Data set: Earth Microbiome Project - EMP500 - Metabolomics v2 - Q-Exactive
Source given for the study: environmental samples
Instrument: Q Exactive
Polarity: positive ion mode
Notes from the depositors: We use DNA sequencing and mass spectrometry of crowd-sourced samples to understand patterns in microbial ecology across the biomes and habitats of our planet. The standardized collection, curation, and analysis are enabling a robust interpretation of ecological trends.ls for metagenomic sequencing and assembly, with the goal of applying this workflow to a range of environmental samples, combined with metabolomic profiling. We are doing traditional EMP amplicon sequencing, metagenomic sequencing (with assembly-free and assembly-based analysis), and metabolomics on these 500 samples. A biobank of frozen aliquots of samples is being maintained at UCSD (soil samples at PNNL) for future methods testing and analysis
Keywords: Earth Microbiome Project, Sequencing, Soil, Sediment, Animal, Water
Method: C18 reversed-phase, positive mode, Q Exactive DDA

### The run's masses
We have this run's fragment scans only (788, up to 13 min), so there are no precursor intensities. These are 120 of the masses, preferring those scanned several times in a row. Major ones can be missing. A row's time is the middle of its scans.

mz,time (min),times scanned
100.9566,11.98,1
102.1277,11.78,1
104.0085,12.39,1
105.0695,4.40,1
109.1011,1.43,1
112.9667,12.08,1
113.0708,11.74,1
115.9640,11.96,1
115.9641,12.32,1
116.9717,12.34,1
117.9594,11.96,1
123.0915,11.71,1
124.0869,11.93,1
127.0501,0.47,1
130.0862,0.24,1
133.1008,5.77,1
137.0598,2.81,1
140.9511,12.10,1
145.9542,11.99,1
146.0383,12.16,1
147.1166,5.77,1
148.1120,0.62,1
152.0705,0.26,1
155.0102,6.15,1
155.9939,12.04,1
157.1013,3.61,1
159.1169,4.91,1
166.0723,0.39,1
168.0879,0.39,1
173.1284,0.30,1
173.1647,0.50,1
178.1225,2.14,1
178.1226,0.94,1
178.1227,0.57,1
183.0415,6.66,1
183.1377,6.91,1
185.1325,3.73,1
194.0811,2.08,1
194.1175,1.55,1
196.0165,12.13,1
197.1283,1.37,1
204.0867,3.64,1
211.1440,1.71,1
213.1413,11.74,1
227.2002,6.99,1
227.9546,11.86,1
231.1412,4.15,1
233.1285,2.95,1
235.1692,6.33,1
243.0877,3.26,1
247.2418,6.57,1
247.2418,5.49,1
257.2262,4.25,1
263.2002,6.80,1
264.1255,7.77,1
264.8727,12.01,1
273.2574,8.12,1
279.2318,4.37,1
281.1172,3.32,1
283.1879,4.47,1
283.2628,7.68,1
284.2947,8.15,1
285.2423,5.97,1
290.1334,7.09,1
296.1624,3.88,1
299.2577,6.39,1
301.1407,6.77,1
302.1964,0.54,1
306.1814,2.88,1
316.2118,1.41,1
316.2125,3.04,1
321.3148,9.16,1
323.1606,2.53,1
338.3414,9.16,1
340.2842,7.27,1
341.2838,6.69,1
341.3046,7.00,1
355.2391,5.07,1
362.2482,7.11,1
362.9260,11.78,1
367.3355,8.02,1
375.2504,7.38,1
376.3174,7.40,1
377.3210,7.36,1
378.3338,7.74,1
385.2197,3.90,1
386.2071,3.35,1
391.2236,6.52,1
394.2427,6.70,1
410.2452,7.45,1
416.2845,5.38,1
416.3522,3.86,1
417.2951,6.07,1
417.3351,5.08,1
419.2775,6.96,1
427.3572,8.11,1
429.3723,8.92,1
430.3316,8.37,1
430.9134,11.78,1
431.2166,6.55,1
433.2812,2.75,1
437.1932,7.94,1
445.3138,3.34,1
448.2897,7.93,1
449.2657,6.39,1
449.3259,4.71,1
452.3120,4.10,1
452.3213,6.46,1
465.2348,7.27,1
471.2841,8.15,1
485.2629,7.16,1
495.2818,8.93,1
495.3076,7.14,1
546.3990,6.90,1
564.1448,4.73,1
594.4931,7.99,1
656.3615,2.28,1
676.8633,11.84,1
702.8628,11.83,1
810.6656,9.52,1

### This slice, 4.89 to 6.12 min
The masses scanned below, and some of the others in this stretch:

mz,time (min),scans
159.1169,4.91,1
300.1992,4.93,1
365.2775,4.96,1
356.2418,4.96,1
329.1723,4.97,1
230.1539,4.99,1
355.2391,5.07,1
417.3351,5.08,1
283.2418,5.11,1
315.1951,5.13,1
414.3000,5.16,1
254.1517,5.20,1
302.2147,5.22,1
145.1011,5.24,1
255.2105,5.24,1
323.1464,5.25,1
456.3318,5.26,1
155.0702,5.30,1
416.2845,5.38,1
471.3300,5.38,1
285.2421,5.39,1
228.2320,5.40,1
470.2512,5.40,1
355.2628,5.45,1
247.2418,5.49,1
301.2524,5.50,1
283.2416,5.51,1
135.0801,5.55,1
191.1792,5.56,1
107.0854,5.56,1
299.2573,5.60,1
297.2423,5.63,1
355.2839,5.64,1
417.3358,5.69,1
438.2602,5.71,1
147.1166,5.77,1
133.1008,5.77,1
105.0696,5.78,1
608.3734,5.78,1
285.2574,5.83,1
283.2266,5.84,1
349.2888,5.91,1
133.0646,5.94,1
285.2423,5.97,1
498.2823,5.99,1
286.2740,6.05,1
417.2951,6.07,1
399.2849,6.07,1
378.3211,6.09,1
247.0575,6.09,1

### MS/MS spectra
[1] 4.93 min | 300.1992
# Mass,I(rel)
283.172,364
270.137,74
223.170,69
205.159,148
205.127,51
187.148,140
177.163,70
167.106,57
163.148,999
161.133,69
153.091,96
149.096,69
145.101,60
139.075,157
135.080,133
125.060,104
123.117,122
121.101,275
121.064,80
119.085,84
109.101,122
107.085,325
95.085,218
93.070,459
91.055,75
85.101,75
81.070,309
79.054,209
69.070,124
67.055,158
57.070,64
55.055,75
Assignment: The ion is C16H30NO2S+. (p = 0.93).
Peak formulas, by exact mass:
- 55.055: C4H7+
- 57.070: C4H9+
- 67.055: C5H7+
- 69.070: C5H9+
- 79.054: C6H7+
- 81.070: C6H9+
- 85.101: C6H13+
- 91.055: C7H7+
- 93.070: C7H9+
- 95.085: C7H11+
- 107.085: C8H11+
- 109.101: C8H13+
- 119.085: C9H11+
- 121.064: C8H9O+
- 121.101: C9H13+
- 123.117: C9H15+
- 125.060: C7H9O2+
- 135.080: C9H11O+
- 139.075: C8H11O2+
- 145.101: C11H13+
- 149.096: C10H13O+
- 153.091: C9H13O2+
- 161.133: C12H17+
- 163.148: C12H19+
- 167.106: C10H15O2+
- 177.163: C13H21+
- 187.148: C14H19+
- 205.159: C14H21O+
- 223.170: C14H23O2+ (loss of C2H7NS)
- 283.172: C16H27O2S+ (loss of NH3)

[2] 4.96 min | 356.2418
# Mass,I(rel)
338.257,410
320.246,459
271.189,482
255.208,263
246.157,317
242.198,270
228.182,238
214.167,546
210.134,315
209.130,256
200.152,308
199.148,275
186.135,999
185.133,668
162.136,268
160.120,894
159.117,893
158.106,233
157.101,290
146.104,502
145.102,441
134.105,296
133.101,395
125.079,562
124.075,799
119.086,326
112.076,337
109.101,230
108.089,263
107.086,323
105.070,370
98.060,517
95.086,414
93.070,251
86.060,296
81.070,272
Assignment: By mass alone: 159.117 C12H15+, 157.101 C12H13+, 145.102 C11H13+, 133.101 C10H13+, 124.075 C7H10NO+, 119.086 C9H11+, 112.076 C6H10NO+, 109.101 C8H13+, 107.086 C8H11+, 105.070 C8H9+, 98.060 C5H8NO+, 95.086 C7H11+, 93.070 C7H9+, 86.060 C4H8NO+, 81.070 C6H9+.

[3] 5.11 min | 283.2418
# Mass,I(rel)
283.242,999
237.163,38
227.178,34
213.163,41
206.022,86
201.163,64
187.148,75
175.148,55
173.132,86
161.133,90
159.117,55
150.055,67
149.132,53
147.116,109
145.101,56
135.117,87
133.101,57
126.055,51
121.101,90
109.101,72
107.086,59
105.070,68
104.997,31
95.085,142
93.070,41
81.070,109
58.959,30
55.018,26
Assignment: The ion is C21H31+. (p = 0.95).
Peak formulas, by exact mass:
- 81.070: C6H9+
- 93.070: C7H9+
- 95.085: C7H11+
- 105.070: C8H9+
- 107.086: C8H11+
- 109.101: C8H13+
- 121.101: C9H13+
- 133.101: C10H13+
- 135.117: C10H15+
- 145.101: C11H13+
- 147.116: C11H15+
- 149.132: C11H17+
- 159.117: C12H15+
- 161.133: C12H17+
- 173.132: C13H17+
- 175.148: C13H19+
- 187.148: C14H19+ (loss of C7H12)
- 201.163: C15H21+ (loss of C6H10)
- 213.163: C16H21+ (loss of C5H10)
- 283.242: C21H31+ (precursor)
Candidates for C21H34O2 [M+H-2H2O]+, with the chance of each:
- C=CC1CCC2C3C(O)CC4CC(O)CCC4(C)C3CCC12C 15%
- C=CC1CCC2C3CCC4CC(O)CCC4(C)C3CC(O)C12C 9%
- something else 76%

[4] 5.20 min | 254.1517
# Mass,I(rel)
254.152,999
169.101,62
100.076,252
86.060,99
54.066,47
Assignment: Ion C15H21NNaO+, likely [M+Na]+ of C15H21NO; structure open. (p = 0.90). Likely class: Benzene and substituted derivatives. Another ion of the same compound would help confirm this.
Peak formulas, by exact mass:
- 86.060: C4H8NO+
- 100.076: C5H10NO+
- 169.101: C13H13+
- 254.152: C15H21NNaO+ (precursor)

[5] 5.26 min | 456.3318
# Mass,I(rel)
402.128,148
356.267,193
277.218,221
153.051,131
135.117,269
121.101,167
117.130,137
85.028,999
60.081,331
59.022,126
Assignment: acylcarnitine; CAR 18:2;O2; C25H45NO6; [M+H]+.
Peak formulas, by exact mass:
- 60.081: C3H10N+
- 85.028: C4H5O2+
- 121.101: C9H13+
- 135.117: C10H15+

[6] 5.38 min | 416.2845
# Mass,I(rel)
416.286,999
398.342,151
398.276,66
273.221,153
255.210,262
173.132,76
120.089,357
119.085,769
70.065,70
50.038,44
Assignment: [M+Na]+ of C24H40O4; a weak lead is ChenoDeoxyCholic acid, CC(CCC(=O)O)C1CCC2C3C(O)CC4CC(O)CCC4(C)C3CCC12C or something close to it. (p = 0.56) Likely class: Steroids and steroid derivatives. What was isolated is the M+1 isotope of that ion.

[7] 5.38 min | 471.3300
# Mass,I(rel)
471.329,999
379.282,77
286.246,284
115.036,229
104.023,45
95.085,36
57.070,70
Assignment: By mass alone: 95.085 C7H11+, 57.070 C4H9+.

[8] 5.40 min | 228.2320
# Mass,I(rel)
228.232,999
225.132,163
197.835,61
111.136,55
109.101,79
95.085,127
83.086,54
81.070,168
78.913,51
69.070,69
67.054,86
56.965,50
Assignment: The ion is C14H30NO+. (p = 0.98).
Peak formulas, by exact mass:
- 67.054: C5H7+
- 69.070: C5H9+
- 81.070: C6H9+
- 83.086: C6H11+
- 95.085: C7H11+
- 109.101: C8H13+
- 228.232: C14H30NO+ (precursor)

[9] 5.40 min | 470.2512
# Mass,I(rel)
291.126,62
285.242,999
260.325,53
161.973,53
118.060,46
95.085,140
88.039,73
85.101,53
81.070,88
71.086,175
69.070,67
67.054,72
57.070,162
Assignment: The ion is C20H41NO9P+. (p = 1.00). Likely class: Glycerophospholipids.
Peak formulas, by exact mass:
- 57.070: C4H9+
- 67.054: C5H7+
- 69.070: C5H9+
- 71.086: C5H11+
- 81.070: C6H9+
- 85.101: C6H13+
- 88.039: C3H6NO2+
- 95.085: C7H11+
- 285.242: C17H33O3+

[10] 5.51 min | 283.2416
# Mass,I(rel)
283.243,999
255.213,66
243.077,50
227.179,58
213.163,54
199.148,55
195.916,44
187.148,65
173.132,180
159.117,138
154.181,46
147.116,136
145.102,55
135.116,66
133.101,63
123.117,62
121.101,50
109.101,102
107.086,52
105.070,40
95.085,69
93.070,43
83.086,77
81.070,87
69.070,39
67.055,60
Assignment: The ion is C21H31+. (p = 1.00).
Peak formulas, by exact mass:
- 67.055: C5H7+
- 69.070: C5H9+
- 81.070: C6H9+
- 83.086: C6H11+
- 93.070: C7H9+
- 95.085: C7H11+
- 105.070: C8H9+
- 107.086: C8H11+
- 109.101: C8H13+
- 121.101: C9H13+
- 123.117: C9H15+
- 133.101: C10H13+
- 135.116: C10H15+
- 145.102: C11H13+
- 147.116: C11H15+
- 159.117: C12H15+
- 173.132: C13H17+
- 187.148: C14H19+ (loss of C7H12)
- 199.148: C15H19+ (loss of C6H12)
- 213.163: C16H21+ (loss of C5H10)
- 227.179: C17H23+ (loss of C4H8)
- 283.243: C21H31+ (precursor)
Candidates for C21H34O2 [M+H-2H2O]+, with the chance of each:
- C=CC1CCC2C3C(O)CC4CC(O)CCC4(C)C3CCC12C 12%
- CC1C=C2CC(O)CCC2(C)C2CCC3(C)C(CCC3(C)O)C12 4%
- something else 84%

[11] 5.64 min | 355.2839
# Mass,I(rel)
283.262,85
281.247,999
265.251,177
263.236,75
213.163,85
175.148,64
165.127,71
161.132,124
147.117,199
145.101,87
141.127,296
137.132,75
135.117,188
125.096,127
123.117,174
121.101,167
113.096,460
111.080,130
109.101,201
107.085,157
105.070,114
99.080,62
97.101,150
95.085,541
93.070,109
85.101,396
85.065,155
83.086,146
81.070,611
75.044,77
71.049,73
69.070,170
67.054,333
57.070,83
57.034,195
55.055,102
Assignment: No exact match. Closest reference: MG 16:1 ([M+H-H2O]+ 311.2581), shifted by +44.0262 (+C2H4O). That gives C21H39O4+. Treat the relationship as a lead only.
Peak formulas, by exact mass:
- 55.055: C4H7+
- 57.034: C3H5O+
- 57.070: C4H9+
- 67.054: C5H7+
- 69.070: C5H9+
- 71.049: C4H7O+
- 81.070: C6H9+
- 83.086: C6H11+
- 85.065: C5H9O+
- 85.101: C6H13+
- 93.070: C7H9+
- 95.085: C7H11+
- 97.101: C7H13+
- 99.080: C6H11O+
- 105.070: C8H9+
- 107.085: C8H11+
- 109.101: C8H13+
- 111.080: C7H11O+
- 113.096: C7H13O+
- 121.101: C9H13+
- 123.117: C9H15+
- 125.096: C8H13O+
- 135.117: C10H15+
- 137.132: C10H17+
- 141.127: C9H17O+
- 165.127: C11H17O+
- 263.236: C18H31O+ (loss of C3H8O3)
- 281.247: C18H33O2+ (loss of C3H6O2)

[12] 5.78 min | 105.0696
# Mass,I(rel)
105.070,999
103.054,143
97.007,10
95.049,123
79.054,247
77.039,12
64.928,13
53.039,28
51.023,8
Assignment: The ion is C8H9+. (p = 1.00).
Peak formulas, by exact mass:
- 53.039: C4H5+ (loss of C4H4)
- 77.039: C6H5+ (loss of C2H4)
- 79.054: C6H7+ (loss of C2H2)
- 105.070: C8H9+ (precursor)

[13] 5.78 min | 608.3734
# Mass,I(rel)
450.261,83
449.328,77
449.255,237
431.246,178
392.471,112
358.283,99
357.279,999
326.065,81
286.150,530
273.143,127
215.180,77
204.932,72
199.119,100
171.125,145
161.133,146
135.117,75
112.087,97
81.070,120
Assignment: By mass alone: 161.133 C12H17+, 135.117 C10H15+, 112.087 C5H10N3+, 81.070 C6H9+.

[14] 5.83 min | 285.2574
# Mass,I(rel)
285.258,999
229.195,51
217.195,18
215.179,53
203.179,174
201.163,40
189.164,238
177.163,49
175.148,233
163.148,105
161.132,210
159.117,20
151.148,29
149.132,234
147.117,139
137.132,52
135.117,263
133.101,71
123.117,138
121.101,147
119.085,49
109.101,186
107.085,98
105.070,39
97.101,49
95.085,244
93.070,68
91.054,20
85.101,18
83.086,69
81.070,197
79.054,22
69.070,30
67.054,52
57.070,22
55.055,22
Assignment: The ion is C21H33+. (p = 1.00). Likely class: Steroids and steroid derivatives.
Peak formulas, by exact mass:
- 55.055: C4H7+
- 57.070: C4H9+
- 67.054: C5H7+
- 69.070: C5H9+
- 79.054: C6H7+
- 81.070: C6H9+
- 83.086: C6H11+
- 85.101: C6H13+
- 91.054: C7H7+
- 93.070: C7H9+
- 95.085: C7H11+
- 97.101: C7H13+
- 105.070: C8H9+
- 107.085: C8H11+
- 109.101: C8H13+
- 119.085: C9H11+
- 121.101: C9H13+
- 123.117: C9H15+
- 133.101: C10H13+
- 135.117: C10H15+
- 137.132: C10H17+
- 147.117: C11H15+
- 149.132: C11H17+
- 151.148: C11H19+
- 159.117: C12H15+
- 161.132: C12H17+
- 163.148: C12H19+
- 175.148: C13H19+
- 177.163: C13H21+
- 189.164: C14H21+ (loss of C7H12)
- 201.163: C15H21+ (loss of C6H12)
- 203.179: C15H23+ (loss of C6H10)
- 215.179: C16H23+ (loss of C5H10)
- 217.195: C16H25+ (loss of C5H8)
- 229.195: C17H25+ (loss of C4H8)
- 285.258: C21H33+ (precursor)
Candidates, with the chance of each:
- pregnanediol, CC(O)C1CCC2C3CCC4CC(O)CCC4(C)C3CCC12C as [M+H-2H2O]+ 46%
- 5alpha-pregnene-3beta-ol, C=CC1CCC2C3CCC4CC(O)CCC4(C)C3CCC12C as [M+H-H2O]+ 4%
- something else 50%

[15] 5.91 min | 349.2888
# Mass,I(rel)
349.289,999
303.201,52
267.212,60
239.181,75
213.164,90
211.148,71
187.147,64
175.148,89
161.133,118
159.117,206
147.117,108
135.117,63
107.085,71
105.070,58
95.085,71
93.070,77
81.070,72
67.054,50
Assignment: Ion formula probably C26H37+. (p = 0.56).
Peak formulas, by exact mass:
- 67.054: C5H7+
- 81.070: C6H9+
- 93.070: C7H9+
- 95.085: C7H11+
- 105.070: C8H9+
- 107.085: C8H11+
- 135.117: C10H15+
- 147.117: C11H15+
- 159.117: C12H15+
- 161.133: C12H17+
- 175.148: C13H19+
- 211.148: C16H19+
- 213.164: C16H21+
- 349.289: C26H37+ (precursor)

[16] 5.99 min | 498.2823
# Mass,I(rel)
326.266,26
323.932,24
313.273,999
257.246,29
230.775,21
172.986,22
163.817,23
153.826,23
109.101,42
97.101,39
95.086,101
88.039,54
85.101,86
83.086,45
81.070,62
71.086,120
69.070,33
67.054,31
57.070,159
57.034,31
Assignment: The ion is C22H45NO9P+. (p = 1.00). Likely class: Glycerophospholipids.
Peak formulas, by exact mass:
- 57.070: C4H9+
- 71.086: C5H11+
- 81.070: C6H9+
- 83.086: C6H11+
- 85.101: C6H13+
- 88.039: C3H6NO2+
- 95.086: C7H11+
- 109.101: C8H13+
- 313.273: C19H37O3+

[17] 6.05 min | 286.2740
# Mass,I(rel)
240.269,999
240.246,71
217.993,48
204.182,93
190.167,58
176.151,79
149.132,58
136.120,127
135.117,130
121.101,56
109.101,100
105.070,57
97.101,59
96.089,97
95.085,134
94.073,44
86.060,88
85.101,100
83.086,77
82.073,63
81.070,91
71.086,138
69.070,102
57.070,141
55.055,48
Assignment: Ion C17H36NO2+, likely [M+H]+ of C17H35NO2; structure open. (p = 0.96).
Peak formulas, by exact mass:
- 55.055: C4H7+
- 57.070: C4H9+
- 69.070: C5H9+
- 71.086: C5H11+
- 81.070: C6H9+
- 83.086: C6H11+
- 85.101: C6H13+
- 86.060: C4H8NO+
- 95.085: C7H11+
- 97.101: C7H13+
- 105.070: C8H9+
- 109.101: C8H13+
- 121.101: C9H13+
- 135.117: C10H15+
- 149.132: C11H17+
- 240.269: C16H34N+ (loss of CH2O2)

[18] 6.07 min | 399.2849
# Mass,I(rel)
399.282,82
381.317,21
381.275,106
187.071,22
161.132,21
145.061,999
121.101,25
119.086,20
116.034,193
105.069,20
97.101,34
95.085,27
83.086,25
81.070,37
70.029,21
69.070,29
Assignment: The ion is C21H39N2O5+. (p = 0.92). Likely class: Carboxylic acids and derivatives.
Peak formulas, by exact mass:
- 116.034: C4H6NO3+
- 145.061: C5H9N2O3+
- 381.275: C21H37N2O4+ (loss of H2O)
- 399.282: C21H39N2O5+ (precursor)

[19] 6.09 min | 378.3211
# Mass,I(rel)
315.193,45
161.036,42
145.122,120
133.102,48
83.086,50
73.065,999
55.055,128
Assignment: The ion is C20H44NO5+. (p = 0.98).
Peak formulas, by exact mass:
- 55.055: C4H7+
- 73.065: C4H9O+
- 83.086: C6H11+
- 133.102: C10H13+
- 145.122: C8H17O2+
Candidates, with the chance of each:
- 1,6,11,16,21-pentaoxacyclopentacosane, C1CCOCCCCOCCCCOCCCCOCCCCOC1 as [M+NH4]+ 49%
- 4-[4-[4-[4-(4-aminobutoxy)butoxy]butoxy]butoxy]butan-1-ol, NCCCCOCCCCOCCCCOCCCCOCCCCO as [M+H]+ 6%
- something else 45%

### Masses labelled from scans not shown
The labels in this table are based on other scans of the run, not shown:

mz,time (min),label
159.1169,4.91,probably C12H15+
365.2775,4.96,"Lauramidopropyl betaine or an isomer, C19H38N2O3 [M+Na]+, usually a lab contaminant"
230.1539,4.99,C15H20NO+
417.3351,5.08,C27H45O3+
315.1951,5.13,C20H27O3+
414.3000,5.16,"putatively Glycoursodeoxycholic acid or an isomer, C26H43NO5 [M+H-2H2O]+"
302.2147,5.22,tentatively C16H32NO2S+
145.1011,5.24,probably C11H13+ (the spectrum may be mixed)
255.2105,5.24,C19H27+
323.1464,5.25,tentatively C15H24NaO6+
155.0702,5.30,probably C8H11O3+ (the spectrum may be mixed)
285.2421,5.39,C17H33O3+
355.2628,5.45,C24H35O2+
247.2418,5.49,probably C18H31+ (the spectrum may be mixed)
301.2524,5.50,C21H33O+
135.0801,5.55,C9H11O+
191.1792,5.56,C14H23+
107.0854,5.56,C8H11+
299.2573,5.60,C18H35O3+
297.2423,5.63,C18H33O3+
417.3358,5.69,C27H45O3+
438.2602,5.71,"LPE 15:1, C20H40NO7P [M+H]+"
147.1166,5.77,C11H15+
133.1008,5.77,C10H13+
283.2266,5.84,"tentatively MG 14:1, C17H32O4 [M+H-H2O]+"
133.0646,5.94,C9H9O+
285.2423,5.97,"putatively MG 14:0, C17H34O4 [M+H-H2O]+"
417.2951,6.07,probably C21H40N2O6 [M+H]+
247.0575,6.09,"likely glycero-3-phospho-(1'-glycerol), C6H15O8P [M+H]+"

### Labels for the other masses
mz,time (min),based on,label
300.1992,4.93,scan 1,C16H30NO2S+
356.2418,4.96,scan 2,not assigned
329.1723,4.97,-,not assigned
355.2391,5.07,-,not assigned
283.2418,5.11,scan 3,C21H31+
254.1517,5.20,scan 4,probably C15H21NO [M+Na]+
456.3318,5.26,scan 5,"CAR 18:2;O2, C25H45NO6 [M+H]+"
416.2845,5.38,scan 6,perhaps an isotope peak of C24H40NaO4+
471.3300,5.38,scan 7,not assigned
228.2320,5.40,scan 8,C14H30NO+
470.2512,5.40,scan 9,C20H41NO9P+
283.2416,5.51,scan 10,C21H31+
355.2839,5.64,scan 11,C21H39O4+
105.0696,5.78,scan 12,C8H9+
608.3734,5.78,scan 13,not assigned
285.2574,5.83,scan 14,C21H33+
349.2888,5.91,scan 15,tentatively C26H37+
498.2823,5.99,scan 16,C22H45NO9P+
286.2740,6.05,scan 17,probably C17H35NO2 [M+H]+
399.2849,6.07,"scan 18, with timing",probably [M+H-H2O]+ of the molecule that gives 417.2951 (C21H40N2O6)
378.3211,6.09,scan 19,C20H44NO5+

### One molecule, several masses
- At 6.07 min, 2 masses probably come from one molecule, C21H40N2O6: 417.2951 [M+H]+ and 399.2849 [M+H-H2O]+.